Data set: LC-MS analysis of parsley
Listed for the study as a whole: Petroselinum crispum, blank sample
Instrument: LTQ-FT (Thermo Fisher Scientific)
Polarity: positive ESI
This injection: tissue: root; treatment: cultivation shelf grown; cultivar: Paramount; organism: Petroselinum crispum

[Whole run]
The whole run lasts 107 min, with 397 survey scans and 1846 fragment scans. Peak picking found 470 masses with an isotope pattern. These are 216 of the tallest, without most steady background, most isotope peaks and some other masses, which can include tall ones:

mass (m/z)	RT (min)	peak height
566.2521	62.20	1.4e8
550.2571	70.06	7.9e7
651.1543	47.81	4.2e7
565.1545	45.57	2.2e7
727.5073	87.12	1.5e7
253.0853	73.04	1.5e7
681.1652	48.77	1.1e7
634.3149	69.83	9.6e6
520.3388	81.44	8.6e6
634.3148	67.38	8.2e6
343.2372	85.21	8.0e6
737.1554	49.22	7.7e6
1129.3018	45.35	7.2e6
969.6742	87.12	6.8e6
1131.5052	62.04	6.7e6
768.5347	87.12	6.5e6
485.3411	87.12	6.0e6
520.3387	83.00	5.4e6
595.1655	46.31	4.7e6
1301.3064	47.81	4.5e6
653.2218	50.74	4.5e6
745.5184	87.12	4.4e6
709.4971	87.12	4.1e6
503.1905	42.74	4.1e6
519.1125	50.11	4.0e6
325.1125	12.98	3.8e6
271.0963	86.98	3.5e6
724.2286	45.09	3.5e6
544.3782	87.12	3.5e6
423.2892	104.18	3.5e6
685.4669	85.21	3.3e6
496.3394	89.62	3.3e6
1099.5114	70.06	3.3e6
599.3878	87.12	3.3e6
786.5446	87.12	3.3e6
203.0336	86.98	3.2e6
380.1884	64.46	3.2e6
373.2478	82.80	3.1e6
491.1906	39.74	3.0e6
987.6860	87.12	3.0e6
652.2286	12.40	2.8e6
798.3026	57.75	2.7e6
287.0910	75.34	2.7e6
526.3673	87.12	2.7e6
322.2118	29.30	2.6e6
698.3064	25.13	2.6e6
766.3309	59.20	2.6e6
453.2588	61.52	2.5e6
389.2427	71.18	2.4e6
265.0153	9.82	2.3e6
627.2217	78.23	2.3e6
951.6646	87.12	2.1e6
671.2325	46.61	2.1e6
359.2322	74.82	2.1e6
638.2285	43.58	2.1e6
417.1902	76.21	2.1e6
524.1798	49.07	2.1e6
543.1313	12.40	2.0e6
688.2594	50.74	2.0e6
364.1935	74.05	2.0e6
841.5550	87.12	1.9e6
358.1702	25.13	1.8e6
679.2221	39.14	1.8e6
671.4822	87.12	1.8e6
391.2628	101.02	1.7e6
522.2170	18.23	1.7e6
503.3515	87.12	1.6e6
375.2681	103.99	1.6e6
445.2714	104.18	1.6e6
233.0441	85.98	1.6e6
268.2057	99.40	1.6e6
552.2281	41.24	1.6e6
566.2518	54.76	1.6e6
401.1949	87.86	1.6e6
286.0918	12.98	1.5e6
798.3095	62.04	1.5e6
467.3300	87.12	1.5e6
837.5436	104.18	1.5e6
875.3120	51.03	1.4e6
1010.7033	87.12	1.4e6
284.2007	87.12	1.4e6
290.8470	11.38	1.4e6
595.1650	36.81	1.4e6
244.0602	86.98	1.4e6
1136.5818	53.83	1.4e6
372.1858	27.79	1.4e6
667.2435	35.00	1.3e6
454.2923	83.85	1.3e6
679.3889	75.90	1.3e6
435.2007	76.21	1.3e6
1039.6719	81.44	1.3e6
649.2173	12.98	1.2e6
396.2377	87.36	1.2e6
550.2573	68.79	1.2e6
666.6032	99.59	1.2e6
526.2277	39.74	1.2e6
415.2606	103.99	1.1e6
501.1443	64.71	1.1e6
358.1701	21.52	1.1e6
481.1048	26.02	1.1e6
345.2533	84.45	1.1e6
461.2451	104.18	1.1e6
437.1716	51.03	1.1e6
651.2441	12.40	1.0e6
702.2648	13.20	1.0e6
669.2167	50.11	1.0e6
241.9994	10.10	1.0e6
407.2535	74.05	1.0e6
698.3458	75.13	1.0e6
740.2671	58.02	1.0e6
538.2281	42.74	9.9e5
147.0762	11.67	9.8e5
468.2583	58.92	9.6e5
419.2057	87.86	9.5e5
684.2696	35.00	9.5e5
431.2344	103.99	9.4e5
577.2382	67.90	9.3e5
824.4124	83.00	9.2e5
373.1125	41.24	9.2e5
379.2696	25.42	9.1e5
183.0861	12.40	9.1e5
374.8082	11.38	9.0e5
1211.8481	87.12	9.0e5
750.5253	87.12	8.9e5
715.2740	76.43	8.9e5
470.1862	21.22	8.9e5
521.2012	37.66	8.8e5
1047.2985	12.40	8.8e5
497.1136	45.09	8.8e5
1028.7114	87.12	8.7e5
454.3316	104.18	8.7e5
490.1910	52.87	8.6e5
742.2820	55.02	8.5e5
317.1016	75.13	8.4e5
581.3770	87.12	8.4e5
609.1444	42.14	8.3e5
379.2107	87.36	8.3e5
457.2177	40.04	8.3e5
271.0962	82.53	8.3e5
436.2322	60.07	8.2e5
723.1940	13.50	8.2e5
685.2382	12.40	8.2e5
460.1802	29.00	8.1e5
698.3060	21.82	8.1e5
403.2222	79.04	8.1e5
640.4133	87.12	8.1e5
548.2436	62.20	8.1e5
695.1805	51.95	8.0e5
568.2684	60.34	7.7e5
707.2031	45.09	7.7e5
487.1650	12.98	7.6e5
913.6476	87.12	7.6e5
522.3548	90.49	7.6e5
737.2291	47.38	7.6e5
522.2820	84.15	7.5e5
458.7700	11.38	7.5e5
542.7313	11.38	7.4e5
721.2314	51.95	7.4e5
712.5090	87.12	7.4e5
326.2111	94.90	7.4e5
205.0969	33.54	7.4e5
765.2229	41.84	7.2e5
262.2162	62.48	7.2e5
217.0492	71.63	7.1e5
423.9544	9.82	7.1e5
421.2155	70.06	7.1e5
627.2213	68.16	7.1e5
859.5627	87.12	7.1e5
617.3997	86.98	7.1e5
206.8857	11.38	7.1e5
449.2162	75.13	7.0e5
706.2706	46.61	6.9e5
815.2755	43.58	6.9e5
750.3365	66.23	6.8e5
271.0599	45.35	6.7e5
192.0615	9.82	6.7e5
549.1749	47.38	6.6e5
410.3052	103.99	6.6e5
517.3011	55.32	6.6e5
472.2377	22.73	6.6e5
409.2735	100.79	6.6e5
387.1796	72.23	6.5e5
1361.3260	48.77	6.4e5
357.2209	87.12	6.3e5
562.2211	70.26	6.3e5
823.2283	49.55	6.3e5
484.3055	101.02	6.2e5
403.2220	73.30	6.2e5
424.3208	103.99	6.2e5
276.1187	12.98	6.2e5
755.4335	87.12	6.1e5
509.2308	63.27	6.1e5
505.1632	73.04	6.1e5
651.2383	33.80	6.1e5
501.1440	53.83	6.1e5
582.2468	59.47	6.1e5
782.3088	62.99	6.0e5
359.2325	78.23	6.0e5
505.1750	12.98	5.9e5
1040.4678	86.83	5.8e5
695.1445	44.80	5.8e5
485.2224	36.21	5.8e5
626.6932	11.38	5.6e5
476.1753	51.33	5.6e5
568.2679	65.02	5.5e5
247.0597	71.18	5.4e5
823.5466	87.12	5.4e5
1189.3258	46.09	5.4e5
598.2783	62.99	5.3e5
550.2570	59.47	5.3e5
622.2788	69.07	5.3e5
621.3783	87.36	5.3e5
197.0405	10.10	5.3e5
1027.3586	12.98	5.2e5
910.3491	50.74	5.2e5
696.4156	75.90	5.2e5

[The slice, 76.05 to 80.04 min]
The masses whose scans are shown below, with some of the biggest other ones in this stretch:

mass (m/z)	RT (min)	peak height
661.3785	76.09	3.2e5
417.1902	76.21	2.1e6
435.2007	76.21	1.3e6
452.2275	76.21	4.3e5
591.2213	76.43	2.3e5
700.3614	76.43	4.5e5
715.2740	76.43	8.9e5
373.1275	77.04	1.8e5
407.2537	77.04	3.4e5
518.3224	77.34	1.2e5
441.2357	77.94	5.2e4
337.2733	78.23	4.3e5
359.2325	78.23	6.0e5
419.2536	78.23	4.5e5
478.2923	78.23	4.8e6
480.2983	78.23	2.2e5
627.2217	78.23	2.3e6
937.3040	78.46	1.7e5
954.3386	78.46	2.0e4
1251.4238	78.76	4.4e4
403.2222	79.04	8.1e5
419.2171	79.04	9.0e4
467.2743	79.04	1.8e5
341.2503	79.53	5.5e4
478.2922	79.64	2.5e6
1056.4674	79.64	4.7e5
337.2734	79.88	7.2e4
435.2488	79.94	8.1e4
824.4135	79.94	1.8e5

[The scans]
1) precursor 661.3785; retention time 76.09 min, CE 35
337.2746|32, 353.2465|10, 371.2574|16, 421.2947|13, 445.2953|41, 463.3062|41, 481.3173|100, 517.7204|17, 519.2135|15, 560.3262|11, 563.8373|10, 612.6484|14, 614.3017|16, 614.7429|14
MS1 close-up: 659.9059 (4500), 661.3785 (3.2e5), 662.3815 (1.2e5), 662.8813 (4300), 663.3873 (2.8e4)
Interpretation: Best ion formula, uncertain: C33H57O13+. Confidence 0.59.
Peak formulas, by exact mass: 481.3173 = C27H45O7+ | 463.3062 = C27H43O6+ | 421.2947 = C25H41O5+ | 353.2465 = C24H33O2+ | 337.2746 = C21H37O3+

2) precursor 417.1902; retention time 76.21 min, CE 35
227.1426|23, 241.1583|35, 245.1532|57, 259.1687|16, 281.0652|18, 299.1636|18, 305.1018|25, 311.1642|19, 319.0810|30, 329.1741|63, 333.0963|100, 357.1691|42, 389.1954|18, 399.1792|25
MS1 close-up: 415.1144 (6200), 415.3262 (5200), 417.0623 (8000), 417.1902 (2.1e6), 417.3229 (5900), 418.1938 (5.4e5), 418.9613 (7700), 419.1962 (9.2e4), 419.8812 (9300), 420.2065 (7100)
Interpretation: Composition C23H29O7+; not identified further. Confidence 0.99.
Peak formulas, by exact mass: 399.1792 = C23H27O6+ (H2O lost) | 389.1954 = C22H29O6+ (CO lost) | 357.1691 = C21H25O5+ (C2H4O2 lost) | 333.0963 = C17H17O7+ (C6H12 lost) | 329.1741 = C20H25O4+ (C3H4O3 lost) | 319.0810 = C16H15O7+ (C7H14 lost) | 311.1642 = C20H23O3+ | 305.1018 = C16H17O6+ | 299.1636 = C19H23O3+ | 281.0652 = C13H13O7+ | 259.1687 = C17H23O2+ | 245.1532 = C16H21O2+ | 241.1583 = C17H21O+ | 227.1426 = C16H19O+

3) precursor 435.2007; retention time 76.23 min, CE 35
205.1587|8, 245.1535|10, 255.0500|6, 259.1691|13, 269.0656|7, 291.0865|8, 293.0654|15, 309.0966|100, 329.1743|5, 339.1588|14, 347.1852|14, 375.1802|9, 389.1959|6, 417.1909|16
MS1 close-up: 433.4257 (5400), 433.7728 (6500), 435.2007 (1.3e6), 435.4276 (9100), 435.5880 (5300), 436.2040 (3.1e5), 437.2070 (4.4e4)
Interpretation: Best ion formula, uncertain: C23H31O8+. Confidence 0.86.
Peak formulas, by exact mass: 417.1909 = C23H29O7+ (H2O lost) | 389.1959 = C22H29O6+ (CH2O2 lost) | 375.1802 = C21H27O6+ (C2H4O2 lost) | 347.1852 = C20H27O5+ (C3H4O3 lost) | 339.1588 = C21H23O4+ | 329.1743 = C20H25O4+ | 309.0966 = C15H17O7+ | 293.0654 = C14H13O7+ | 291.0865 = C15H15O6+ | 269.0656 = C12H13O7+ | 259.1691 = C17H23O2+ | 255.0500 = C11H11O7+ | 245.1535 = C16H21O2+ | 205.1587 = C14H21O+

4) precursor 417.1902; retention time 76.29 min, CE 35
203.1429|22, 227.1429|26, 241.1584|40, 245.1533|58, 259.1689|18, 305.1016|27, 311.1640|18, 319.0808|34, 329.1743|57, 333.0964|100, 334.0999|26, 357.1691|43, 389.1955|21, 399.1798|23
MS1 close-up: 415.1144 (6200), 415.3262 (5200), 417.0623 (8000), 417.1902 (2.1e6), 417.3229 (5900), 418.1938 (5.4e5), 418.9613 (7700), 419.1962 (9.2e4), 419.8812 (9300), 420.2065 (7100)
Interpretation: Comes out with scan 3, and together they fit one molecule, C23H30O8, as [M+H]+ there and [M+H-H2O]+ here. So this ion is probably C23H29O7+.
Peak formulas, by exact mass: 399.1798 = C23H27O6+ (H2O lost) | 389.1955 = C22H29O6+ (CO lost) | 357.1691 = C21H25O5+ (C2H4O2 lost) | 333.0964 = C17H17O7+ (C6H12 lost) | 329.1743 = C20H25O4+ (C3H4O3 lost) | 319.0808 = C16H15O7+ (C7H14 lost) | 311.1640 = C20H23O3+ | 305.1016 = C16H17O6+ | 259.1689 = C17H23O2+ | 245.1533 = C16H21O2+ | 241.1584 = C17H21O+ | 227.1429 = C16H19O+ | 203.1429 = C14H19O+

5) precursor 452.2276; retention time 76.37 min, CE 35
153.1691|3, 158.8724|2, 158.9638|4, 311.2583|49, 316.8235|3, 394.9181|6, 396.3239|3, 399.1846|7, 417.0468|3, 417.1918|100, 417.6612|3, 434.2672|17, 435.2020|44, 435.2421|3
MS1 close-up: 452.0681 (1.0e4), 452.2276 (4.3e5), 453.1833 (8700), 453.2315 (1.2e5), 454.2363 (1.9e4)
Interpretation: Comes out with scan 3, and the two masses fit one molecule, C23H30O8, as [M+H]+ there and [M+NH4]+ here. The ion is then C23H34NO8+.
Peak formulas, by exact mass: 435.2020 = C23H31O8+ (NH3 lost) | 417.1918 = C23H29O7+ (H2O + NH3 lost)

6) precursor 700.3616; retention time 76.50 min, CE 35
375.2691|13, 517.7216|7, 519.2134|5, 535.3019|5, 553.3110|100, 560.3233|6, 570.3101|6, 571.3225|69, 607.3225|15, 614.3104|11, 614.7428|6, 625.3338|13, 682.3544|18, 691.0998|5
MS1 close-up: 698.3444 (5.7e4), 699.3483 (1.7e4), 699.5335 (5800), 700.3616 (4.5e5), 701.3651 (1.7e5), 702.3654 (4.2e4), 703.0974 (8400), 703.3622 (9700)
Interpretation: C35H48F2N7O6+ fits the precursor's mass; [M+H]+ of C35H47F2N7O6. Structure not assigned.
Peak formulas, by exact mass: 682.3544 = C35H46F2N7O5+ (H2O lost) | 625.3338 = C33H43F2N6O4+ (C2H5NO2 lost) | 614.3104 = C30H41FN7O6+ (C5H7F lost)

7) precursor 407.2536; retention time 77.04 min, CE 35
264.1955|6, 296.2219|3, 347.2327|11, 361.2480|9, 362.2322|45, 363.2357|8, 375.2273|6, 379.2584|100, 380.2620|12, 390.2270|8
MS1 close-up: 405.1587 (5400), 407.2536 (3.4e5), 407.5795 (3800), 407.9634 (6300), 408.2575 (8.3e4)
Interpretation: Best ion formula, uncertain: C22H35N2O5+. Confidence 0.83.
Peak formulas, by exact mass: 390.2270 = C22H32NO5+ (NH3 lost) | 379.2584 = C21H35N2O4+ (CO lost) | 375.2273 = C21H31N2O4+ (CH4O lost) | 362.2322 = C21H32NO4+ (CH3NO lost) | 361.2480 = C21H33N2O3+ (CH2O2 lost) | 347.2327 = C20H31N2O3+ (C2H4O2 lost) | 264.1955 = C16H26NO2+

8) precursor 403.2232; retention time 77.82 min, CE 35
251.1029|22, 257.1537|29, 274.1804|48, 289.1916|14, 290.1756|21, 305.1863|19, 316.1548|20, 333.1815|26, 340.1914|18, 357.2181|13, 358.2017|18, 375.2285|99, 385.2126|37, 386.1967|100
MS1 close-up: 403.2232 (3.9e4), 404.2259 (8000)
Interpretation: Likely formula C22H30N2O5 ([M+H]+, ion C22H31N2O5+). Confidence 0.71.
Peak formulas, by exact mass: 386.1967 = C22H28NO5+ (NH3 lost) | 385.2126 = C22H29N2O4+ (H2O lost) | 375.2285 = C21H31N2O4+ (CO lost) | 358.2017 = C21H28NO4+ (CH3NO lost) | 357.2181 = C21H29N2O3+ (CH2O2 lost) | 340.1914 = C21H26NO3+ (CH5NO2 lost) | 333.1815 = C18H25N2O4+ (C4H6O lost) | 316.1548 = C18H22NO4+ (C4H9NO lost) | 305.1863 = C17H25N2O3+ (C5H6O2 lost) | 290.1756 = C17H24NO3+ | 289.1916 = C17H25N2O2+ | 274.1804 = C17H24NO2+ | 257.1537 = C17H21O2+ | 251.1029 = C12H15N2O4+

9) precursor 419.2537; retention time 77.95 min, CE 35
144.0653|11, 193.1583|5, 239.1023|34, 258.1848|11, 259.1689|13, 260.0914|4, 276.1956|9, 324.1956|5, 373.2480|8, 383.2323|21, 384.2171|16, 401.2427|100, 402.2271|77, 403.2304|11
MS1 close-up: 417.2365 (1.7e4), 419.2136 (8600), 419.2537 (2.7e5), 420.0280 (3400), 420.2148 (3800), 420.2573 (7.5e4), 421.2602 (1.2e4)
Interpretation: Composition C23H35N2O5+; not identified further. Confidence 0.98.
Peak formulas, by exact mass: 402.2271 = C23H32NO5+ (NH3 lost) | 401.2427 = C23H33N2O4+ (H2O lost) | 384.2171 = C23H30NO4+ (H2O + NH3 lost) | 383.2323 = C23H31N2O3+ (2 H2O lost) | 373.2480 = C22H33N2O3+ (CH2O2 lost) | 324.1956 = C21H26NO2+ | 276.1956 = C17H26NO2+ | 259.1689 = C17H23O2+ | 258.1848 = C17H24NO+ | 239.1023 = C11H15N2O4+ | 193.1583 = C13H21O+ | 144.0653 = C6H10NO3+

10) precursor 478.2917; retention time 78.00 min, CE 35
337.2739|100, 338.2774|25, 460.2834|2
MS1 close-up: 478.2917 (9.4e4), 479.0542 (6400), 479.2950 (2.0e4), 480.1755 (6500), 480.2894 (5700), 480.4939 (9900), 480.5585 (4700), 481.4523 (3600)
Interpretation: Composition C23H45NO7P+; not identified further. Confidence 0.92. Class: Glycerophospholipids.
Peak formulas, by exact mass: 337.2739 = C21H37O3+

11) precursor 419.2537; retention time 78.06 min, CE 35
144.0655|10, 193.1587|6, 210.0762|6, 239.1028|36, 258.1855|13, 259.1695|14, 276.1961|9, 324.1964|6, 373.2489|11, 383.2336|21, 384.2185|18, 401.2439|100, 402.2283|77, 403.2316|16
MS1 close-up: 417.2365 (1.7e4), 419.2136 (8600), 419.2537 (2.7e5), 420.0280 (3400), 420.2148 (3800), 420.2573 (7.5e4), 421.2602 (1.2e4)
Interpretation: Composition C23H35N2O5+; not identified further. Confidence 0.98.
Peak formulas, by exact mass: 402.2283 = C23H32NO5+ (NH3 lost) | 401.2439 = C23H33N2O4+ (H2O lost) | 384.2185 = C23H30NO4+ (H2O + NH3 lost) | 383.2336 = C23H31N2O3+ (2 H2O lost) | 373.2489 = C22H33N2O3+ (CH2O2 lost) | 324.1964 = C21H26NO2+ | 276.1961 = C17H26NO2+ | 259.1695 = C17H23O2+ | 258.1855 = C17H24NO+ | 239.1028 = C11H15N2O4+ | 210.0762 = C10H12NO4+ | 193.1587 = C13H21O+ | 144.0655 = C6H10NO3+

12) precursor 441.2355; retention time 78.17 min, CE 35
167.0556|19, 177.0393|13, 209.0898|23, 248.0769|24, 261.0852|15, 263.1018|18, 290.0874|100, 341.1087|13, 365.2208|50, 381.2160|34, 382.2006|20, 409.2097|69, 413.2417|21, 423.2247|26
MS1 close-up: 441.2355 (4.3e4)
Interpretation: Losses from the precursor: H2O to 423.2247, CO to 413.2417, CH4O to 409.2097, C2H4O2 to 381.2160. Ranked ion formulas (unconfirmed): C23H34N2NaO5+, score 0.15. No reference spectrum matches.

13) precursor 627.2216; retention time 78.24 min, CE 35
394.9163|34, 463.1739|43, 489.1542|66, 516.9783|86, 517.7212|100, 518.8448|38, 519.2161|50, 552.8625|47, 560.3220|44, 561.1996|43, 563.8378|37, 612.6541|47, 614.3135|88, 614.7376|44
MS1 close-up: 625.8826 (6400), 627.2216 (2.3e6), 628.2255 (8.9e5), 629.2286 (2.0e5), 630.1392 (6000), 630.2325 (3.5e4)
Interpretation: Best ion formula, uncertain: C36H35O10+. A better scan would help confirm this. Some main peaks are unassigned, so the spectrum may be mixed.

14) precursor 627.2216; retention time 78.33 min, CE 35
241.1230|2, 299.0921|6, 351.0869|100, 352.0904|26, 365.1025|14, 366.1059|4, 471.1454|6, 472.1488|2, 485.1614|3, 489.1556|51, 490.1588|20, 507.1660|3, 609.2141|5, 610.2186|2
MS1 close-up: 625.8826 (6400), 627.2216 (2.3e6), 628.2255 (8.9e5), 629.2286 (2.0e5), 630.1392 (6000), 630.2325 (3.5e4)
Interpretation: Best ion formula, uncertain: C36H35O10+. Confidence 0.75.
Peak formulas, by exact mass: 609.2141 = C36H33O9+ (H2O lost) | 489.1556 = C28H25O8+ | 471.1454 = C28H23O7+ | 365.1025 = C21H17O6+ | 351.0869 = C20H15O6+ | 299.0921 = C17H15O5+
Ranked candidates for C36H34O10 [M+H]+: Acredinone A, COc1cccc(OC)c1C(=O)c1c(O)cc(C)c(OC)c1C1=C(c2c(OC)cccc2OC)c2c(O)cc(C)c(OC)c2C1=O (0.20) | something else (0.80)

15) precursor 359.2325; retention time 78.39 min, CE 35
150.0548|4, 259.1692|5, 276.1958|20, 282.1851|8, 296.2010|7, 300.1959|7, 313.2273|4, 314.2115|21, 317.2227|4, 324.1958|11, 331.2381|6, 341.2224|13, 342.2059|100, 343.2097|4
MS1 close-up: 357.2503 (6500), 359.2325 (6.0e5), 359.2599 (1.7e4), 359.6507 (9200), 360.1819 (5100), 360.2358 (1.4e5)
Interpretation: Composition C21H31N2O3+; not identified further. Confidence 0.99.
Peak formulas, by exact mass: 342.2059 = C21H28NO3+ (NH3 lost) | 341.2224 = C21H29N2O2+ (H2O lost) | 331.2381 = C20H31N2O2+ (CO lost) | 324.1958 = C21H26NO2+ (H2O + NH3 lost) | 314.2115 = C20H28NO2+ (CH3NO lost) | 313.2273 = C20H29N2O+ (CH2O2 lost) | 300.1959 = C19H26NO2+ (C2H5NO lost) | 296.2010 = C20H26NO+ (CH5NO2 lost) | 282.1851 = C19H24NO+ (C2H7NO2 lost) | 276.1958 = C17H26NO2+ (C4H5NO lost) | 259.1692 = C17H23O2+

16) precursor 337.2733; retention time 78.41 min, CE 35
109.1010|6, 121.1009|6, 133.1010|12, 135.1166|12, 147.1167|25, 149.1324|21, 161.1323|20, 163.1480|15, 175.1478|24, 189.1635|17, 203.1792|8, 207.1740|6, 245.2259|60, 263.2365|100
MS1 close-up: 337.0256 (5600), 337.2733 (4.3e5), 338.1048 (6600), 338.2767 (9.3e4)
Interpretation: This mass peaks at the same time as that of scan 10, which has this ion among its fragments, so it may be a piece broken off in the ion source. From this scan alone: Likely formula C21H36O3 ([M+H]+, ion C21H37O3+). Confidence 0.86. Class: Fatty Acyls.
Peak formulas, by exact mass: 263.2365 = C18H31O+ (C3H6O2 lost) | 245.2259 = C18H29+ (C3H8O3 lost) | 207.1740 = C14H23O+ | 203.1792 = C15H23+ | 189.1635 = C14H21+ | 175.1478 = C13H19+ | 163.1480 = C12H19+ | 161.1323 = C12H17+ | 149.1324 = C11H17+ | 147.1167 = C11H15+ | 135.1166 = C10H15+ | 133.1010 = C10H13+ | 121.1009 = C9H13+ | 109.1010 = C8H13+

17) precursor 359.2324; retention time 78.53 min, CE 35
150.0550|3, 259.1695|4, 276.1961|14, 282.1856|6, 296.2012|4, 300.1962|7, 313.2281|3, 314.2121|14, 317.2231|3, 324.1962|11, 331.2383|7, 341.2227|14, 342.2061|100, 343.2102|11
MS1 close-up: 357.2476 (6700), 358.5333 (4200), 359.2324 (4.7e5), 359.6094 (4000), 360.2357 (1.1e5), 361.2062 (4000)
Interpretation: Composition C21H31N2O3+; not identified further. Confidence 0.99.
Peak formulas, by exact mass: 342.2061 = C21H28NO3+ (NH3 lost) | 341.2227 = C21H29N2O2+ (H2O lost) | 331.2383 = C20H31N2O2+ (CO lost) | 324.1962 = C21H26NO2+ (H2O + NH3 lost) | 314.2121 = C20H28NO2+ (CH3NO lost) | 300.1962 = C19H26NO2+ (C2H5NO lost) | 296.2012 = C20H26NO+ (CH5NO2 lost) | 282.1856 = C19H24NO+ (C2H7NO2 lost) | 276.1961 = C17H26NO2+ (C4H5NO lost) | 259.1695 = C17H23O2+

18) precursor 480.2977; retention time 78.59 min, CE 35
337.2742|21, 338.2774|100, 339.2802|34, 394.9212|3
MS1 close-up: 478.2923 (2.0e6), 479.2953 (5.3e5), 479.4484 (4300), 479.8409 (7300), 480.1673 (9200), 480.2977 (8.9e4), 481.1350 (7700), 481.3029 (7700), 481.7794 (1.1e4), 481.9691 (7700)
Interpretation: Best ion formula, uncertain: C23H45NO7P+. What was isolated is the M+2 isotope of that ion.

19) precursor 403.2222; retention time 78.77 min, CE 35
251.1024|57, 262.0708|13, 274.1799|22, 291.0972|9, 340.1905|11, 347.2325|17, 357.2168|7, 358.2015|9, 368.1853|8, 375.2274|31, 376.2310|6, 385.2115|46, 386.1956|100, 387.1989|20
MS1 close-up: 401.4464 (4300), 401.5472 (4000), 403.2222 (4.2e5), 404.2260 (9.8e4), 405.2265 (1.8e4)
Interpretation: Composition C22H31N2O5+; not identified further. Confidence 1.00.
Peak formulas, by exact mass: 386.1956 = C22H28NO5+ (NH3 lost) | 385.2115 = C22H29N2O4+ (H2O lost) | 375.2274 = C21H31N2O4+ (CO lost) | 368.1853 = C22H26NO4+ (H2O + NH3 lost) | 358.2015 = C21H28NO4+ (CH3NO lost) | 357.2168 = C21H29N2O3+ (CH2O2 lost) | 347.2325 = C20H31N2O3+ (C2O2 lost) | 340.1905 = C21H26NO3+ (CH5NO2 lost) | 291.0972 = C14H15N2O5+ | 274.1799 = C17H24NO2+ | 262.0708 = C13H12NO5+ | 251.1024 = C12H15N2O4+

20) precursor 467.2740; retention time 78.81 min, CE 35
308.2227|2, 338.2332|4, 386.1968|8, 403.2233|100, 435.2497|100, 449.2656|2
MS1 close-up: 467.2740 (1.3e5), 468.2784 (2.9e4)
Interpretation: Losses from the precursor: CH4O to 435.2497. Ranked ion formulas (unconfirmed): C24H39N2O7+, score 0.70. The first would be C24H38N2O7 as [M+H]+. If C24H39N2O7+: assigned ions: 435.2497 C23H35N2O6+, 403.2233 C22H31N2O5+, 386.1968 C22H28NO5+, 338.2332 C19H32NO4+. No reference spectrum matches.

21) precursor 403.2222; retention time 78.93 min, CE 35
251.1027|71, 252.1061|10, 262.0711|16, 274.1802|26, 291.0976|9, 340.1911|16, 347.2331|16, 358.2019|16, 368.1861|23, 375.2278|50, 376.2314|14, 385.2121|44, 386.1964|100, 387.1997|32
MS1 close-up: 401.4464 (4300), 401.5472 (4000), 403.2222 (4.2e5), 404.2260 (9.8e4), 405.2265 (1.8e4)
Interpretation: Likely formula C22H30N2O5 ([M+H]+, ion C22H31N2O5+). Confidence 0.86.
Peak formulas, by exact mass: 386.1964 = C22H28NO5+ (NH3 lost) | 385.2121 = C22H29N2O4+ (H2O lost) | 375.2278 = C21H31N2O4+ (CO lost) | 368.1861 = C22H26NO4+ (H2O + NH3 lost) | 358.2019 = C21H28NO4+ (CH3NO lost) | 347.2331 = C20H31N2O3+ (C2O2 lost) | 340.1911 = C21H26NO3+ (CH5NO2 lost) | 291.0976 = C14H15N2O5+ | 274.1802 = C17H24NO2+ | 262.0711 = C13H12NO5+ | 251.1027 = C12H15N2O4+

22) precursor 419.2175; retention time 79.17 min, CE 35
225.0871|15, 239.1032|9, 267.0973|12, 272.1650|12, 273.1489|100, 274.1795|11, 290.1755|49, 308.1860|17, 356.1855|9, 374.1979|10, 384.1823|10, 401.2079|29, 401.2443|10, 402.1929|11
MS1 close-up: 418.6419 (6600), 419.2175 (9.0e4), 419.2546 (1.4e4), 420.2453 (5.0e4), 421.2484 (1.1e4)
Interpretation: Composition C22H31N2O6+; not identified further. Confidence 1.00. Class: Carboxylic acids and derivatives.
Peak formulas, by exact mass: 402.1929 = C22H28NO6+ (NH3 lost) | 401.2079 = C22H29N2O5+ (H2O lost) | 384.1823 = C22H26NO5+ (H2O + NH3 lost) | 374.1979 = C21H28NO5+ (CH3NO lost) | 356.1855 = C21H26NO4+ (CH5NO2 lost) | 308.1860 = C17H26NO4+ | 290.1755 = C17H24NO3+ | 274.1795 = C17H24NO2+ | 273.1489 = C17H21O3+ | 272.1650 = C17H22NO2+ | 267.0973 = C12H15N2O5+ | 239.1032 = C11H15N2O4+ | 225.0871 = C10H13N2O4+

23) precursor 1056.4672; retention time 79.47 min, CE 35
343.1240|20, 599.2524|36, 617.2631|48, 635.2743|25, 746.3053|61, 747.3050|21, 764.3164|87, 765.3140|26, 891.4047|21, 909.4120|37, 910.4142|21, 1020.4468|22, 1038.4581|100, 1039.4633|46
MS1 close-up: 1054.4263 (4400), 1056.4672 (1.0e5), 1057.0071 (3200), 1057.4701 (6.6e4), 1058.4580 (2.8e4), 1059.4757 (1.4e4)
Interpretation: Losses from the precursor: H2O to 1038.4581, 2 H2O to 1020.4468. Formula: undetermined. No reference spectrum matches.

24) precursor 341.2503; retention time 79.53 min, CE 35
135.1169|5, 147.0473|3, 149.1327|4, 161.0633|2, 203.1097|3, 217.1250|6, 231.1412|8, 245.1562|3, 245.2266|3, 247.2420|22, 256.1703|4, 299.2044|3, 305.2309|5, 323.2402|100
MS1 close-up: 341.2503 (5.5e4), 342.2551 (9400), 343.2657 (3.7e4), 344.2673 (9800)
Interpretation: Likely formula C20H36O2S ([M+H]+, ion C20H37O2S+). Confidence 0.74.
Peak formulas, by exact mass: 323.2402 = C20H35OS+ (H2O lost) | 305.2309 = C20H33S+ (2 H2O lost) | 247.2420 = C18H31+ (C2H6O2S lost) | 231.1412 = C12H23O2S+ | 217.1250 = C11H21O2S+ | 149.1327 = C11H17+ | 135.1169 = C10H15+
Ranked candidates for C20H36O2S [M+H]+: 2-[(9Z,12Z)-octadeca-9,12-dienyl]sulfanylacetic acid, CCCCCC=CCC=CCCCCCCCCSCC(=O)O (0.18) | something else (0.82)

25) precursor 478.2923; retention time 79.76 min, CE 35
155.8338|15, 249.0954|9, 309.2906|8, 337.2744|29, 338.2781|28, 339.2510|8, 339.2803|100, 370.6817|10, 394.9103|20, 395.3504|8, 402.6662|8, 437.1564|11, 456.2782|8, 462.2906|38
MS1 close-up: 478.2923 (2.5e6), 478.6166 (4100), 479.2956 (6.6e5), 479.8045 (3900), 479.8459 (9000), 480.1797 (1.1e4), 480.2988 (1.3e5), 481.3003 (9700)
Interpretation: Best ion formula, uncertain: C23H45NO7P+. Confidence 0.73.
Peak formulas, by exact mass: 337.2744 = C21H37O3+

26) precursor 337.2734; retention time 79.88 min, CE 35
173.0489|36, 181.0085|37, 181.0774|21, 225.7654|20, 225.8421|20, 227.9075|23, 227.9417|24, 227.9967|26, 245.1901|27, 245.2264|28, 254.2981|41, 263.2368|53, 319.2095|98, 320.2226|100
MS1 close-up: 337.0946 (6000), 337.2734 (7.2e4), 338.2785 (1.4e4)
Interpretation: Best ion formula, uncertain: C21H37O3+. Some main peaks are unassigned, so the spectrum may be mixed.

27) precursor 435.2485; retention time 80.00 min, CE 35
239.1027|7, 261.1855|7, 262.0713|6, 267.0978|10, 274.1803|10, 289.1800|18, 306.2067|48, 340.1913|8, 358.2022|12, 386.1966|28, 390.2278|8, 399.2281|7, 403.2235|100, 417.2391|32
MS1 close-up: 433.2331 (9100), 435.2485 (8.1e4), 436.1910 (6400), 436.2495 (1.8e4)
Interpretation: Likely formula C23H34N2O6 ([M+H]+, ion C23H35N2O6+). Confidence 0.83.
Peak formulas, by exact mass: 417.2391 = C23H33N2O5+ (H2O lost) | 403.2235 = C22H31N2O5+ (CH4O lost) | 399.2281 = C23H31N2O4+ (2 H2O lost) | 390.2278 = C22H32NO5+ (CH3NO lost) | 386.1966 = C22H28NO5+ | 358.2022 = C21H28NO4+ (C2H7NO2 lost) | 340.1913 = C21H26NO3+ | 306.2067 = C18H28NO3+ | 289.1800 = C18H25O3+ | 274.1803 = C17H24NO2+ | 267.0978 = C12H15N2O5+ | 262.0713 = C13H12NO5+ | 261.1855 = C17H25O2+ | 239.1027 = C11H15N2O4+

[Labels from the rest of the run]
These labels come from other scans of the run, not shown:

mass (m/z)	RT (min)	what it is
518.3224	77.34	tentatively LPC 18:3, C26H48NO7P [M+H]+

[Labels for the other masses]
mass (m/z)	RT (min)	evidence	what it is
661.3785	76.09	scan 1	tentatively C33H57O13+
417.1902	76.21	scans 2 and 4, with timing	probably [M+H-H2O]+ of the molecule that gives 435.2007 (tentatively C23H30O8)
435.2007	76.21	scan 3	tentatively C23H31O8+, which with 452.2275 and 417.1902 fits [M+H]+ of C23H30O8
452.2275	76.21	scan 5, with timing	probably [M+NH4]+ of the molecule that gives 435.2007 (tentatively C23H30O8)
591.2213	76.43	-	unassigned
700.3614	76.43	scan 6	probably C35H47F2N7O6 [M+H]+
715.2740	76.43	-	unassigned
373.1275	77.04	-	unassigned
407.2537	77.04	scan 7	tentatively C22H35N2O5+
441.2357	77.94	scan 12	unassigned
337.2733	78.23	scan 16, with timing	C21H37O3+, probably an in-source fragment of the molecule that gives 478.2923 (C23H45NO7P+)
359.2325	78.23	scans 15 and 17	C21H31N2O3+
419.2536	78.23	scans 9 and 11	C23H35N2O5+
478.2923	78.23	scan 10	C23H45NO7P+
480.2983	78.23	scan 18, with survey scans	probably an isotope peak of 478.2923
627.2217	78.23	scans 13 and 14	tentatively C36H35O10+ (the spectrum may be mixed)
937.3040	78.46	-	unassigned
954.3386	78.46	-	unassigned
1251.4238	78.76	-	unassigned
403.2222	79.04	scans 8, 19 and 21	probably C22H30N2O5 [M+H]+
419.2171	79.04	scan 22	C22H31N2O6+
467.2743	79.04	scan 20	unassigned
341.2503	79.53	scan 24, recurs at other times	probably C20H36O2S [M+H]+ (perhaps background, or a peak's tail)
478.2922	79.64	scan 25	tentatively C23H45NO7P+
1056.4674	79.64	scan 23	unassigned
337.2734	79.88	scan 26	tentatively C21H37O3+ (the spectrum may be mixed)
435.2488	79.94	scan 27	probably C23H34N2O6 [M+H]+
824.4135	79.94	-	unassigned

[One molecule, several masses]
- At 76.21 min, 3 masses probably come from one molecule, C23H30O8: 435.2007 [M+H]+, 452.2275 [M+NH4]+ and 417.1902 [M+H-H2O]+.